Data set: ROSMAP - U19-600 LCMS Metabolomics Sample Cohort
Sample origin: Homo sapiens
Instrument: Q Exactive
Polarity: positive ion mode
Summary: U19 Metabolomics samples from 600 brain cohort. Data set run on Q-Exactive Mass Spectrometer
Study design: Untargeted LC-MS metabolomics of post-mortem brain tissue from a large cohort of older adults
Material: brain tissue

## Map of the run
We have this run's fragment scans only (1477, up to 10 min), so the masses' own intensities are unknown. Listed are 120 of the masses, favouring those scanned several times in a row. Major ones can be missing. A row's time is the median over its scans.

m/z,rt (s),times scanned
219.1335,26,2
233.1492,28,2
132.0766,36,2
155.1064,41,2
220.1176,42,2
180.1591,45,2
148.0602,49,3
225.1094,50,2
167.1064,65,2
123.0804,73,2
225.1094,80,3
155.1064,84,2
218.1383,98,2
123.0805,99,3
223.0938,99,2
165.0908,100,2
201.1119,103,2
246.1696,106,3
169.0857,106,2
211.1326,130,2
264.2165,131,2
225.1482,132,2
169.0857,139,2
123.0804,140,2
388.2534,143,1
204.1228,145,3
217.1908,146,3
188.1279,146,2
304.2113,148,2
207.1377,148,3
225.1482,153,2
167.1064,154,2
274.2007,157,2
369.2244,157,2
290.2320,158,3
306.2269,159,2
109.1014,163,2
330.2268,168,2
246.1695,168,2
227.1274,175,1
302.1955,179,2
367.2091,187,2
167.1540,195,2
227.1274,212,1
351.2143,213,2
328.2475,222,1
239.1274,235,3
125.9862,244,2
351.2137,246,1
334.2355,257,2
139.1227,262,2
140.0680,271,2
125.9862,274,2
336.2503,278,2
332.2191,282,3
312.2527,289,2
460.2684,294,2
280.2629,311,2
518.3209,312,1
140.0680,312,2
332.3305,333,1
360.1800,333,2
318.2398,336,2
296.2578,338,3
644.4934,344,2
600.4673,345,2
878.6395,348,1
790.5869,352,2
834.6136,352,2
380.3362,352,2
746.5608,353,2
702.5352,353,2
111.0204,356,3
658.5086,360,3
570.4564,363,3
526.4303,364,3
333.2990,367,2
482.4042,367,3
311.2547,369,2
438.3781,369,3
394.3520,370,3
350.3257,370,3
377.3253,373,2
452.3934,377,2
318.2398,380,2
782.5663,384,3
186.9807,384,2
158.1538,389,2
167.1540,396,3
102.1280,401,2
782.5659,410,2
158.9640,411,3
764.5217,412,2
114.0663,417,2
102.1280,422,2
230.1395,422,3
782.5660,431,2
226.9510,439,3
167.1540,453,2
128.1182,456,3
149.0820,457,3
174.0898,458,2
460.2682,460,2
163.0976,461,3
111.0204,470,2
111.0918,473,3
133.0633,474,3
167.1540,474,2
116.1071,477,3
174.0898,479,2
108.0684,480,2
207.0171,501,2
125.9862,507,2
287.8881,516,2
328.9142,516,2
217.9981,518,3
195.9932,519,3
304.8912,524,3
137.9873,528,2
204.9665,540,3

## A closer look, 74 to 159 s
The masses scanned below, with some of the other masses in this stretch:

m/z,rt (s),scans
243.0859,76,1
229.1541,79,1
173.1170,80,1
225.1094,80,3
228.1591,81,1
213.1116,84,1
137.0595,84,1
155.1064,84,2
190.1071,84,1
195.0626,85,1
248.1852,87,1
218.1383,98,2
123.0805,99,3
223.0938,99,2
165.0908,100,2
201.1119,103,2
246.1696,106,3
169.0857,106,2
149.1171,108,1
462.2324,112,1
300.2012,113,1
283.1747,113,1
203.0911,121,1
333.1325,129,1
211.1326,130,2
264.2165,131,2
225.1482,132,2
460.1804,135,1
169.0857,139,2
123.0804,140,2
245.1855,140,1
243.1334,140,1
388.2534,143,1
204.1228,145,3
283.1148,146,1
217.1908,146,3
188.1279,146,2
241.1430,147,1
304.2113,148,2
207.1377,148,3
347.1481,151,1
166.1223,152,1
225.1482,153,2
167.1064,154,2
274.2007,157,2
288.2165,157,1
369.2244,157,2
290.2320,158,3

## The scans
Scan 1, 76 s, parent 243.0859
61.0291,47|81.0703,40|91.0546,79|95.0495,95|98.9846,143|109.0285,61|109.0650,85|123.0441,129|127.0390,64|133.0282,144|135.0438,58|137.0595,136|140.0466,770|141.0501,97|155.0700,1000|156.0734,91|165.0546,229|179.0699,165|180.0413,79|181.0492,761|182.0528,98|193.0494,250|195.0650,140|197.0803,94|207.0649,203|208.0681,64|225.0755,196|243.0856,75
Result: Ion C11H15O6+, likely [M+H]+ of C11H14O6; structure open. Confidence 0.97. Likely class: Organooxygen compounds.
Ranked candidates for C11H14O6 [M+H]+:
- 2,3-dihydroxy-1-(4-hydroxy-3,5-dimethoxyphenyl)propan-1-one, COc1cc(C(=O)C(O)CO)cc(OC)c1O (0.48)
- methyl 2-hydroxy-2-(4-hydroxy-3,5-dimethoxyphenyl)acetate, COC(=O)C(O)c1cc(OC)c(O)c(OC)c1 (0.04)
- other (0.48)
Peak formulas, by exact mass:
- 243.0856 C11H15O6+ (precursor)
- 225.0755 C11H13O5+ (H2O lost)
- 207.0649 C11H11O4+ (2 H2O lost)
- 197.0803 C10H13O4+ (CH2O2 lost)
- 195.0650 C10H11O4+ (CH4O2 lost)
- 193.0494 C10H9O4+
- 181.0492 C9H9O4+ (C2H6O2 lost)
- 179.0699 C10H11O3+ (CH2O2 + H2O lost)
- 165.0546 C9H9O3+ (C2H6O3 lost)
- 155.0700 C8H11O3+ (C3H4O3 lost)
- 140.0466 C7H8O3+•
- 137.0595 C8H9O2+
- 135.0438 C8H7O2+
- 133.0282 C8H5O2+
- 127.0390 C6H7O3+
- 123.0441 C7H7O2+
- 109.0650 C7H9O+
- 109.0285 C6H5O2+
- 95.0495 C6H7O+
- 91.0546 C7H7+
- 81.0703 C6H9+
- 61.0291 C2H5O2+

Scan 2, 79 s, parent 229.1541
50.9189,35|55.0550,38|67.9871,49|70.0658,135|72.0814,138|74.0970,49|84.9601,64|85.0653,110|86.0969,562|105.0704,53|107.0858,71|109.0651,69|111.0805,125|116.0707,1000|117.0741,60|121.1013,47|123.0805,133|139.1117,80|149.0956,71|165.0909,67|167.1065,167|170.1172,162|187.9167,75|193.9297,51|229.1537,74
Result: Ion C11H21N2O3+, likely [M+H]+ of C11H20N2O3; structure open. Confidence 0.97. Likely class: Carboxylic acids and derivatives.
Ranked candidates for C11H20N2O3 [M+H]+:
- Leucylproline, CC(C)CC(N)C(=O)N1CCCC1C(=O)O (0.15)
- H-Ile-Pro-OH, CCC(C)C(N)C(=O)N1CCCC1C(=O)O (0.05)
- other (0.80)
Peak formulas, by exact mass:
- 229.1537 C11H21N2O3+ (precursor)
- 170.1172 C9H16NO2+ (C2H5NO lost)
- 167.1065 C10H15O2+ (CH6N2O lost)
- 165.0909 C10H13O2+
- 149.0956 C10H13O+
- 139.1117 C9H15O+ (C2H6N2O2 lost)
- 123.0805 C8H11O+
- 121.1013 C9H13+
- 116.0707 C5H10NO2+
- 111.0805 C7H11O+
- 109.0651 C7H9O+
- 107.0858 C8H11+
- 105.0704 C8H9+
- 86.0969 C5H12N+
- 85.0653 C5H9O+
- 74.0970 C4H12N+
- 72.0814 C4H10N+
- 70.0658 C4H8N+

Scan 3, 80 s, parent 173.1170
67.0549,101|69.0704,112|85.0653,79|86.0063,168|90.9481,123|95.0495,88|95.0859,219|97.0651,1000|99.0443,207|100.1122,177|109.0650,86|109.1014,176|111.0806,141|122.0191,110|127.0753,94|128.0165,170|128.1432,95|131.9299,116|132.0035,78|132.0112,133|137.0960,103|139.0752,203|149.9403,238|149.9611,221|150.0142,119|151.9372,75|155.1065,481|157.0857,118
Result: Ion C9H17O3+, likely [M+H]+ of C9H16O3; structure open. Confidence 0.96.
Peak formulas, by exact mass:
- 157.0857 C8H13O3+ (CH4 lost)
- 155.1065 C9H15O2+ (H2O lost)
- 139.0752 C8H11O2+
- 137.0960 C9H13O+ (2 H2O lost)
- 127.0753 C7H11O2+ (C2H6O lost)
- 111.0806 C7H11O+ (C2H6O2 lost)
- 109.1014 C8H13+ (CH2O2 + H2O lost)
- 109.0650 C7H9O+
- 99.0443 C5H7O2+ (C4H10O lost)
- 97.0651 C6H9O+ (C3H8O2 lost)
- 95.0859 C7H11+ (C2H6O3 lost)
- 95.0495 C6H7O+
- 85.0653 C5H9O+ (C4H8O2 lost)
- 69.0704 C5H9+
- 67.0549 C5H7+

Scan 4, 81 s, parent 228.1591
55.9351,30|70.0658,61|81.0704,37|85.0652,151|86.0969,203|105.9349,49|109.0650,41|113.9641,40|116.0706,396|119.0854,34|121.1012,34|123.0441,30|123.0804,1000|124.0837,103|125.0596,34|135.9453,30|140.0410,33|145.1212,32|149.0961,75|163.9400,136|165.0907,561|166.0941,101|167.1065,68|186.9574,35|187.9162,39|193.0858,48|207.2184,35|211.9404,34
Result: Ion formula C12H22NO3+; adduct and structure open. Confidence 1.00.
Peak formulas, by exact mass:
- 167.1065 C10H15O2+ (C2H7NO lost)
- 165.0907 C10H13O2+
- 149.0961 C10H13O+
- 123.0804 C8H11O+
- 109.0650 C7H9O+
- 85.0652 C5H9O+

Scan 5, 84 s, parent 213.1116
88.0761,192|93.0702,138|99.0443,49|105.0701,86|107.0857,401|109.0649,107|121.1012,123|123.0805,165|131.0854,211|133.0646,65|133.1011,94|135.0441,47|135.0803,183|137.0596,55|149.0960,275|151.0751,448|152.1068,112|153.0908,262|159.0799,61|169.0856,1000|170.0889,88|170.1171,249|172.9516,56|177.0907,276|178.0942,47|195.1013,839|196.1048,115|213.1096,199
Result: Ion C11H17O4+, likely [M+H]+ of C11H16O4; structure open. Confidence 0.95.
Ranked candidates for C11H16O4 [M+H]+:
- Piterrione D, CC(=O)CCC1=C(CC(C)O)C(=O)OC1 (0.14)
- 6,7-dihydroxy-2-propyl-2,4-octadien-4-olide, CCCC1=CC(=CC(O)C(C)O)OC1=O (0.04)
- other (0.82)
Peak formulas, by exact mass:
- 213.1096 C11H17O4+ (precursor)
- 195.1013 C11H15O3+ (H2O lost)
- 177.0907 C11H13O2+ (2 H2O lost)
- 169.0856 C9H13O3+ (C2H4O lost)
- 159.0799 C11H11O+ (3 H2O lost)
- 153.0908 C9H13O2+ (C2H4O2 lost)
- 151.0751 C9H11O2+ (C2H6O2 lost)
- 149.0960 C10H13O+ (CH2O2 + H2O lost)
- 137.0596 C8H9O2+ (C3H8O2 lost)
- 135.0803 C9H11O+ (C2H6O3 lost)
- 135.0441 C8H7O2+
- 133.1011 C10H13+ (CH4O4 lost)
- 133.0646 C9H9O+
- 131.0854 C10H11+
- 123.0805 C8H11O+ (C3H6O3 lost)
- 121.1012 C9H13+ (C2H4O4 lost)
- 109.0649 C7H9O+
- 107.0857 C8H11+
- 105.0701 C8H9+
- 99.0443 C5H7O2+
- 93.0702 C7H9+

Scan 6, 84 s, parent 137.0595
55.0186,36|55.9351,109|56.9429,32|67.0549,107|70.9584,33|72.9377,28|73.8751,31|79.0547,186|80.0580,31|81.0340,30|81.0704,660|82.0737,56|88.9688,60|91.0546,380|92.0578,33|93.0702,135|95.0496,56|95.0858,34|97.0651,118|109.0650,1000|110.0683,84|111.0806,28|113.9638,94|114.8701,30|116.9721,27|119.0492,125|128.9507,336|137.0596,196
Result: Ion formula C8H9O2+; adduct and structure open. Confidence 1.00.
Peak formulas, by exact mass:
- 137.0596 C8H9O2+ (precursor)
- 119.0492 C8H7O+ (H2O lost)
- 109.0650 C7H9O+ (CO lost)
- 95.0496 C6H7O+ (C2H2O lost)
- 93.0702 C7H9+ (CO2 lost)
- 91.0546 C7H7+ (CH2O2 lost)
- 81.0704 C6H9+ (C2O2 lost)
- 79.0547 C6H7+ (C2H2O2 lost)
- 67.0549 C5H7+ (C3H2O2 lost)

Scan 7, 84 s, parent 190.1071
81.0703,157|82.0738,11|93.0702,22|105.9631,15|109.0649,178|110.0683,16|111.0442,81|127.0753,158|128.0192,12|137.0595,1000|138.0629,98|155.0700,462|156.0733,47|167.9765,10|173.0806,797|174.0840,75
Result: Ion formula C8H16NO4+; adduct and structure open. Confidence 1.00.
Peak formulas, by exact mass:
- 173.0806 C8H13O4+ (NH3 lost)
- 155.0700 C8H11O3+ (H2O + NH3 lost)
- 137.0595 C8H9O2+ (2 H2O + NH3 lost)
- 127.0753 C7H11O2+ (CH5NO2 lost)
- 111.0442 C6H7O2+
- 109.0649 C7H9O+
- 81.0703 C6H9+

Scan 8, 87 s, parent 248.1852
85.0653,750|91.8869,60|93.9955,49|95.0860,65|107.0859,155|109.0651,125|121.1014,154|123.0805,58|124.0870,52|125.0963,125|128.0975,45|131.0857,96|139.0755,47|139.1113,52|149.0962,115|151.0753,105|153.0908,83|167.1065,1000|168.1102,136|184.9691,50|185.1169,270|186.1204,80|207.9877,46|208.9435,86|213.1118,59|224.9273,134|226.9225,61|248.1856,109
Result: Ion C12H26NO4+, likely [M+NH4]+ of C12H22O4; structure open. Confidence 0.95.
Peak formulas, by exact mass:
- 248.1856 C12H26NO4+ (precursor)
- 185.1169 C10H17O3+
- 167.1065 C10H15O2+
- 153.0908 C9H13O2+
- 149.0962 C10H13O+
- 139.1113 C9H15O+
- 131.0857 C10H11+
- 125.0963 C8H13O+
- 123.0805 C8H11O+
- 121.1014 C9H13+
- 109.0651 C7H9O+
- 107.0859 C8H11+
- 95.0860 C7H11+
- 85.0653 C5H9O+

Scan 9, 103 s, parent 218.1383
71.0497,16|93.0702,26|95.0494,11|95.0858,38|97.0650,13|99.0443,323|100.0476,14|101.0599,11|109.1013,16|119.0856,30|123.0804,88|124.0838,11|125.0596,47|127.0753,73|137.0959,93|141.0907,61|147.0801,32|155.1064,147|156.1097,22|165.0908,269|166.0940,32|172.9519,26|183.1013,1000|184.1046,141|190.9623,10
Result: Ion C10H20NO4+, likely [M+NH4]+ of C10H16O4; structure open. Confidence 0.99.
Ranked candidates for C10H16O4 [M+NH4]+:
- 6,9-dioxo-decanoic acid, CC(=O)CCC(=O)CCCCC(=O)O (0.18)
- other (0.82)
Peak formulas, by exact mass:
- 183.1013 C10H15O3+ (H2O + NH3 lost)
- 165.0908 C10H13O2+ (2 H2O + NH3 lost)
- 155.1064 C9H15O2+ (CH5NO2 lost)
- 141.0907 C8H13O2+ (C2H7NO2 lost)
- 137.0959 C9H13O+
- 127.0753 C7H11O2+ (C3H9NO2 lost)
- 125.0596 C7H9O2+
- 123.0804 C8H11O+
- 99.0443 C5H7O2+

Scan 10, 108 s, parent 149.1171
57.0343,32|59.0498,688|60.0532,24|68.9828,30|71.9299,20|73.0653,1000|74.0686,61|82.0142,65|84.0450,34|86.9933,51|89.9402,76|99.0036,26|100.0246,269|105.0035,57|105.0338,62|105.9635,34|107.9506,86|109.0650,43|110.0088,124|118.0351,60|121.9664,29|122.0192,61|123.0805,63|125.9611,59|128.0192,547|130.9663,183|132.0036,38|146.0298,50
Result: Ion C7H17O3+, likely [M+H]+ of C7H16O3; structure open. Confidence 0.98. Likely class: Organooxygen compounds.
Peak formulas, by exact mass:
- 73.0653 C4H9O+ (C3H8O2 lost)
- 59.0498 C3H7O+ (C4H10O2 lost)

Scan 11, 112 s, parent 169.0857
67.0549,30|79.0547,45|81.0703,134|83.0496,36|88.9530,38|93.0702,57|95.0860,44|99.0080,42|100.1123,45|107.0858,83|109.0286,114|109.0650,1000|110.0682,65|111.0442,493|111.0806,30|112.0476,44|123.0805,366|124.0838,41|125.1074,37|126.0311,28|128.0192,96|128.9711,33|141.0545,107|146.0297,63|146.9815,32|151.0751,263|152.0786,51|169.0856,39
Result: Ion formula C9H13O3+; adduct and structure open. Confidence 1.00.
Peak formulas, by exact mass:
- 169.0856 C9H13O3+ (precursor)
- 151.0751 C9H11O2+ (H2O lost)
- 141.0545 C7H9O3+ (C2H4 lost)
- 123.0805 C8H11O+ (CH2O2 lost)
- 111.0442 C6H7O2+ (C3H6O lost)
- 109.0650 C7H9O+ (C2H4O2 lost)
- 109.0286 C6H5O2+ (C3H8O lost)
- 107.0858 C8H11+ (CH2O3 lost)
- 99.0080 C4H3O3+ (C5H10 lost)
- 95.0860 C7H11+ (C2H2O3 lost)
- 93.0702 C7H9+ (C2H4O3 lost)
- 81.0703 C6H9+ (C3H4O3 lost)
- 79.0547 C6H7+ (C3H6O3 lost)

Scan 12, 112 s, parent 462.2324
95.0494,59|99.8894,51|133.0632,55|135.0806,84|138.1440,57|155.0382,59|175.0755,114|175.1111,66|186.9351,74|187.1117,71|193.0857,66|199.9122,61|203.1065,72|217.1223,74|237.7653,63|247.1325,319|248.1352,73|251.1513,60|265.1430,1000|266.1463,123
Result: Ion C21H36NO10+, likely [M+NH4]+ of C21H32O10; structure open. Confidence 0.93. Likely class: Prenol lipids.
Ranked candidates for C21H32O10 [M+NH4]+:
- dihydrophaseic acid 4-O-glucoside, CC(C=CC1(O)C2(C)COC1(C)CC(OC1OC(CO)C(O)C(O)C1O)C2)=CC(=O)O (0.42)
- CC1C2(OC3OC(CO)C(O)C(O)C3O)CC34CC(=O)OC3(CC(O)C4C)C1(C)CO2 (0.11)
- other (0.47)
Peak formulas, by exact mass:
- 265.1430 C15H21O4+
- 247.1325 C15H19O3+
- 217.1223 C14H17O2+
- 203.1065 C13H15O2+
- 193.0857 C11H13O3+
- 187.1117 C13H15O+
- 175.1111 C12H15O+
- 175.0755 C11H11O2+
- 135.0806 C9H11O+
- 95.0494 C6H7O+

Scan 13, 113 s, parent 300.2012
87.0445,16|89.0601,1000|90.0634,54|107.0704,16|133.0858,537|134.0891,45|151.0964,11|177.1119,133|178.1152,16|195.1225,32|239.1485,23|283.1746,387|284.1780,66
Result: Hexaethylene glycol, OCCOCCOCCOCCOCCOCCO; C12H26O7, [M+NH4]+. No standard was run. Confidence 0.94. Likely class: Organooxygen compounds.
Ranked candidates for C12H26O7 [M+NH4]+:
- Hexaethylene glycol, OCCOCCOCCOCCOCCOCCO (0.94)
- other (0.06)
Peak formulas, by exact mass:
- 283.1746 C12H27O7+ (NH3 lost)
- 133.0858 C6H13O3+
- 89.0601 C4H9O2+

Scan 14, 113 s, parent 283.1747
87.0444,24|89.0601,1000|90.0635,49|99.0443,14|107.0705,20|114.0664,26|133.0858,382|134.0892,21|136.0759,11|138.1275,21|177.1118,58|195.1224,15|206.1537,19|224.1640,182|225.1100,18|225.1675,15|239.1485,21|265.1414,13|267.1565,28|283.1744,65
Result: Elutes with scan 13, and the two masses fit one molecule, C12H26O7, as [M+NH4]+ there and [M+H]+ here. Level 2: Hexaethylene glycol | C12H26O7 | [M+H]+ | C(COCCOCCO)OCCOCCOCCO. Class: Organic oxygen compounds > Organooxygen compounds.
Peak formulas, by exact mass:
- 283.1744 C12H27O7+ (precursor)
- 239.1485 C10H23O6+ (C2H4O lost)
- 195.1224 C8H19O5+ (C4H8O2 lost)
- 177.1118 C8H17O4+
- 133.0858 C6H13O3+
- 89.0601 C4H9O2+
- 87.0444 C4H7O2+

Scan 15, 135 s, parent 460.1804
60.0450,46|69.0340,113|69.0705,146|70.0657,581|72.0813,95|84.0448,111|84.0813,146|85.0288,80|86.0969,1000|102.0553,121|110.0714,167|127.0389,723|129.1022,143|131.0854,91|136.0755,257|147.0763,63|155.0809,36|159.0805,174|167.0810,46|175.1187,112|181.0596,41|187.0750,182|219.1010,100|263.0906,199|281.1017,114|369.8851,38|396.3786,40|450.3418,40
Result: Ion formula C20H30NO11+; adduct and structure open. A better scan would help confirm this. Confidence 0.96.
Peak formulas, by exact mass:
- 281.1017 C14H17O6+
- 263.0906 C14H15O5+
- 219.1010 C13H15O3+
- 187.0750 C12H11O2+
- 159.0805 C11H11O+
- 131.0854 C10H11+
- 127.0389 C6H7O3+
- 85.0288 C4H5O2+
- 69.0705 C5H9+
- 69.0340 C4H5O+

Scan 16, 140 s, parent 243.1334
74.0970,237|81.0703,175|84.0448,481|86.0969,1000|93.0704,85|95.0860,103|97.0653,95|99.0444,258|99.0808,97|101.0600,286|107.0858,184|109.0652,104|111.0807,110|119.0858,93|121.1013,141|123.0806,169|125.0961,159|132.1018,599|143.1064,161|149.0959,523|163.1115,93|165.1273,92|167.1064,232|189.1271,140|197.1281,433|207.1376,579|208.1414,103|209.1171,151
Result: Ion C11H19N2O4+, likely [M+H]+ of C11H18N2O4; structure open. Confidence 0.89. Likely class: Carboxylic acids and derivatives.
Ranked candidates for C11H18N2O4 [M+H]+:
- Pyroglutamylleucine, CC(C)CC(NC(=O)C1CCC(=O)N1)C(=O)O (0.13)
- CC(C)CC1NC(=O)C(CCC(=O)O)NC1=O (0.03)
- other (0.84)
Peak formulas, by exact mass:
- 197.1281 C10H17N2O2+ (CH2O2 lost)
- 167.1064 C10H15O2+ (CH4N2O2 lost)
- 149.0959 C10H13O+ (CH6N2O3 lost)
- 143.1064 C8H15O2+
- 132.1018 C6H14NO2+
- 125.0961 C8H13O+
- 123.0806 C8H11O+
- 121.1013 C9H13+
- 119.0858 C9H11+
- 111.0807 C7H11O+
- 109.0652 C7H9O+
- 107.0858 C8H11+
- 101.0600 C5H9O2+
- 99.0808 C6H11O+
- 99.0444 C5H7O2+
- 97.0653 C6H9O+
- 95.0860 C7H11+
- 93.0704 C7H9+
- 86.0969 C5H12N+
- 84.0448 C4H6NO+
- 81.0703 C6H9+
- 74.0970 C4H12N+

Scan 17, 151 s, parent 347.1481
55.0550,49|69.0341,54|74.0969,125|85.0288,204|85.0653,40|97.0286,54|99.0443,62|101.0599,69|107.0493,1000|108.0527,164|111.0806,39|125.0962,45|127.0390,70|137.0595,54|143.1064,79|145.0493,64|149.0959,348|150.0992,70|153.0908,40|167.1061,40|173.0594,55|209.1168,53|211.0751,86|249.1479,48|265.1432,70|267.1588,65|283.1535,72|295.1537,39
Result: Ion C19H23O6+, likely [M+H]+ of C19H22O6; structure open. Confidence 0.79.
Peak formulas, by exact mass:
- 265.1432 C15H21O4+ (C4H2O2 lost)
- 249.1479 C15H21O3+ (C4H2O3 lost)
- 211.0751 C14H11O2+
- 209.1168 C12H17O3+
- 173.0594 C11H9O2+
- 167.1061 C10H15O2+
- 153.0908 C9H13O2+
- 149.0959 C10H13O+
- 145.0493 C6H9O4+
- 143.1064 C8H15O2+
- 137.0595 C8H9O2+
- 127.0390 C6H7O3+
- 125.0962 C8H13O+
- 107.0493 C7H7O+
- 101.0599 C5H9O2+
- 99.0443 C5H7O2+
- 97.0286 C5H5O2+
- 85.0288 C4H5O2+
- 69.0341 C4H5O+
- 55.0550 C4H7+

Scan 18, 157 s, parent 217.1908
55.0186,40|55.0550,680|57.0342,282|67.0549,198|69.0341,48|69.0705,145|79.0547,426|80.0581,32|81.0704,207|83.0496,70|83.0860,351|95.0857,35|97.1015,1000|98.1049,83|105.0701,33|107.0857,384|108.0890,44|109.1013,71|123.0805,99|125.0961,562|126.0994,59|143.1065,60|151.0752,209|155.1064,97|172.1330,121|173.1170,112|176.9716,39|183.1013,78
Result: Best ion formula, uncertain: C11H25N2O2+. This ion alone may not settle the call. Confidence 0.79.
Peak formulas, by exact mass:
- 172.1330 C9H18NO2+ (C2H7N lost)
- 143.1065 C8H15O2+ (C3H10N2 lost)
- 125.0961 C8H13O+
- 109.1013 C8H13+
- 107.0857 C8H11+
- 97.1015 C7H13+
- 83.0860 C6H11+
- 83.0496 C5H7O+
- 81.0704 C6H9+
- 79.0547 C6H7+
- 69.0705 C5H9+
- 69.0341 C4H5O+
- 67.0549 C5H7+
- 57.0342 C3H5O+
- 55.0550 C4H7+

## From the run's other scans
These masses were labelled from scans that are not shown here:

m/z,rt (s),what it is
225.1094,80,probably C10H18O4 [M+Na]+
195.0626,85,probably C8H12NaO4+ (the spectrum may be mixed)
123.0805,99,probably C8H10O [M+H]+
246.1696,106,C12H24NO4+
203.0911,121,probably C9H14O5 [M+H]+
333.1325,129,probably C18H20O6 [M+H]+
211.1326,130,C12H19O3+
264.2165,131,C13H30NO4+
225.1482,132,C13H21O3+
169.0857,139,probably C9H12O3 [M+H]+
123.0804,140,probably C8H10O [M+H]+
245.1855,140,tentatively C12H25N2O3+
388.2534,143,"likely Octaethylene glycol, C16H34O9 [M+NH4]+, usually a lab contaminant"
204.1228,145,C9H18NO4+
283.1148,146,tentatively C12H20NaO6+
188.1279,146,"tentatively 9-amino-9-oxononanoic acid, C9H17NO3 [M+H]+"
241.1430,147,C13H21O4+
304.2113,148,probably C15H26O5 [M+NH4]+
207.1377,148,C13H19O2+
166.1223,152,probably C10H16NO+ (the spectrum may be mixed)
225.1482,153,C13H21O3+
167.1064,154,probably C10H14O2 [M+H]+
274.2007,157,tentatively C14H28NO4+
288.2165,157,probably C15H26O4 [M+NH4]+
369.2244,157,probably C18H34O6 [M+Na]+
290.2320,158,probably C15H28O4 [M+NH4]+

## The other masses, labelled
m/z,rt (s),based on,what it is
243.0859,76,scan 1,probably C11H14O6 [M+H]+
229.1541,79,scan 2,probably C11H20N2O3 [M+H]+
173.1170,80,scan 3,probably C9H16O3 [M+H]+
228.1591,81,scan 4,C12H22NO3+
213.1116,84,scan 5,probably C11H16O4 [M+H]+
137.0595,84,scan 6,C8H9O2+
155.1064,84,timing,probably [M+H-H2O]+ of the molecule that gives 173.1170 (C9H16O3)
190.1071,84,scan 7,C8H16NO4+
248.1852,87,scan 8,probably C12H22O4 [M+NH4]+
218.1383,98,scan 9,probably C10H16O4 [M+NH4]+
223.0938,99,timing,probably [M+Na]+ of the molecule that gives 218.1383 (C10H16O4)
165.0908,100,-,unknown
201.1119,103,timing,probably [M+H]+ of the molecule that gives 218.1383 (C10H16O4)
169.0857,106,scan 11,C9H13O3+
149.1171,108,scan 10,probably C7H16O3 [M+H]+
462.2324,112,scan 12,probably C21H32O10 [M+NH4]+
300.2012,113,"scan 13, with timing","probably [M+NH4]+ of the molecule that gives 283.1747 (putatively Hexaethylene glycol), usually a lab contaminant"
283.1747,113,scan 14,"putatively Hexaethylene glycol, C12H26O7 [M+H]+, usually a lab contaminant"
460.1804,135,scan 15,probably C20H30NO11+
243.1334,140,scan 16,probably C11H18N2O4 [M+H]+
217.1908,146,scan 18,tentatively C11H25N2O2+
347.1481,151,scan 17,probably C19H22O6 [M+H]+

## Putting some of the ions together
- At 80 s, 2 masses probably come from one molecule, C9H16O3: 173.1170 [M+H]+ and 155.1064 [M+H-H2O]+.
- At 98 s, 3 masses probably come from one molecule, C10H16O4: 218.1383 [M+NH4]+, 201.1119 [M+H]+ and 223.0938 [M+Na]+.
- At 113 s, 2 masses probably come from one molecule, putatively Hexaethylene glycol (C12H26O7), usually a lab contaminant: 283.1747 [M+H]+ and 300.2012 [M+NH4]+.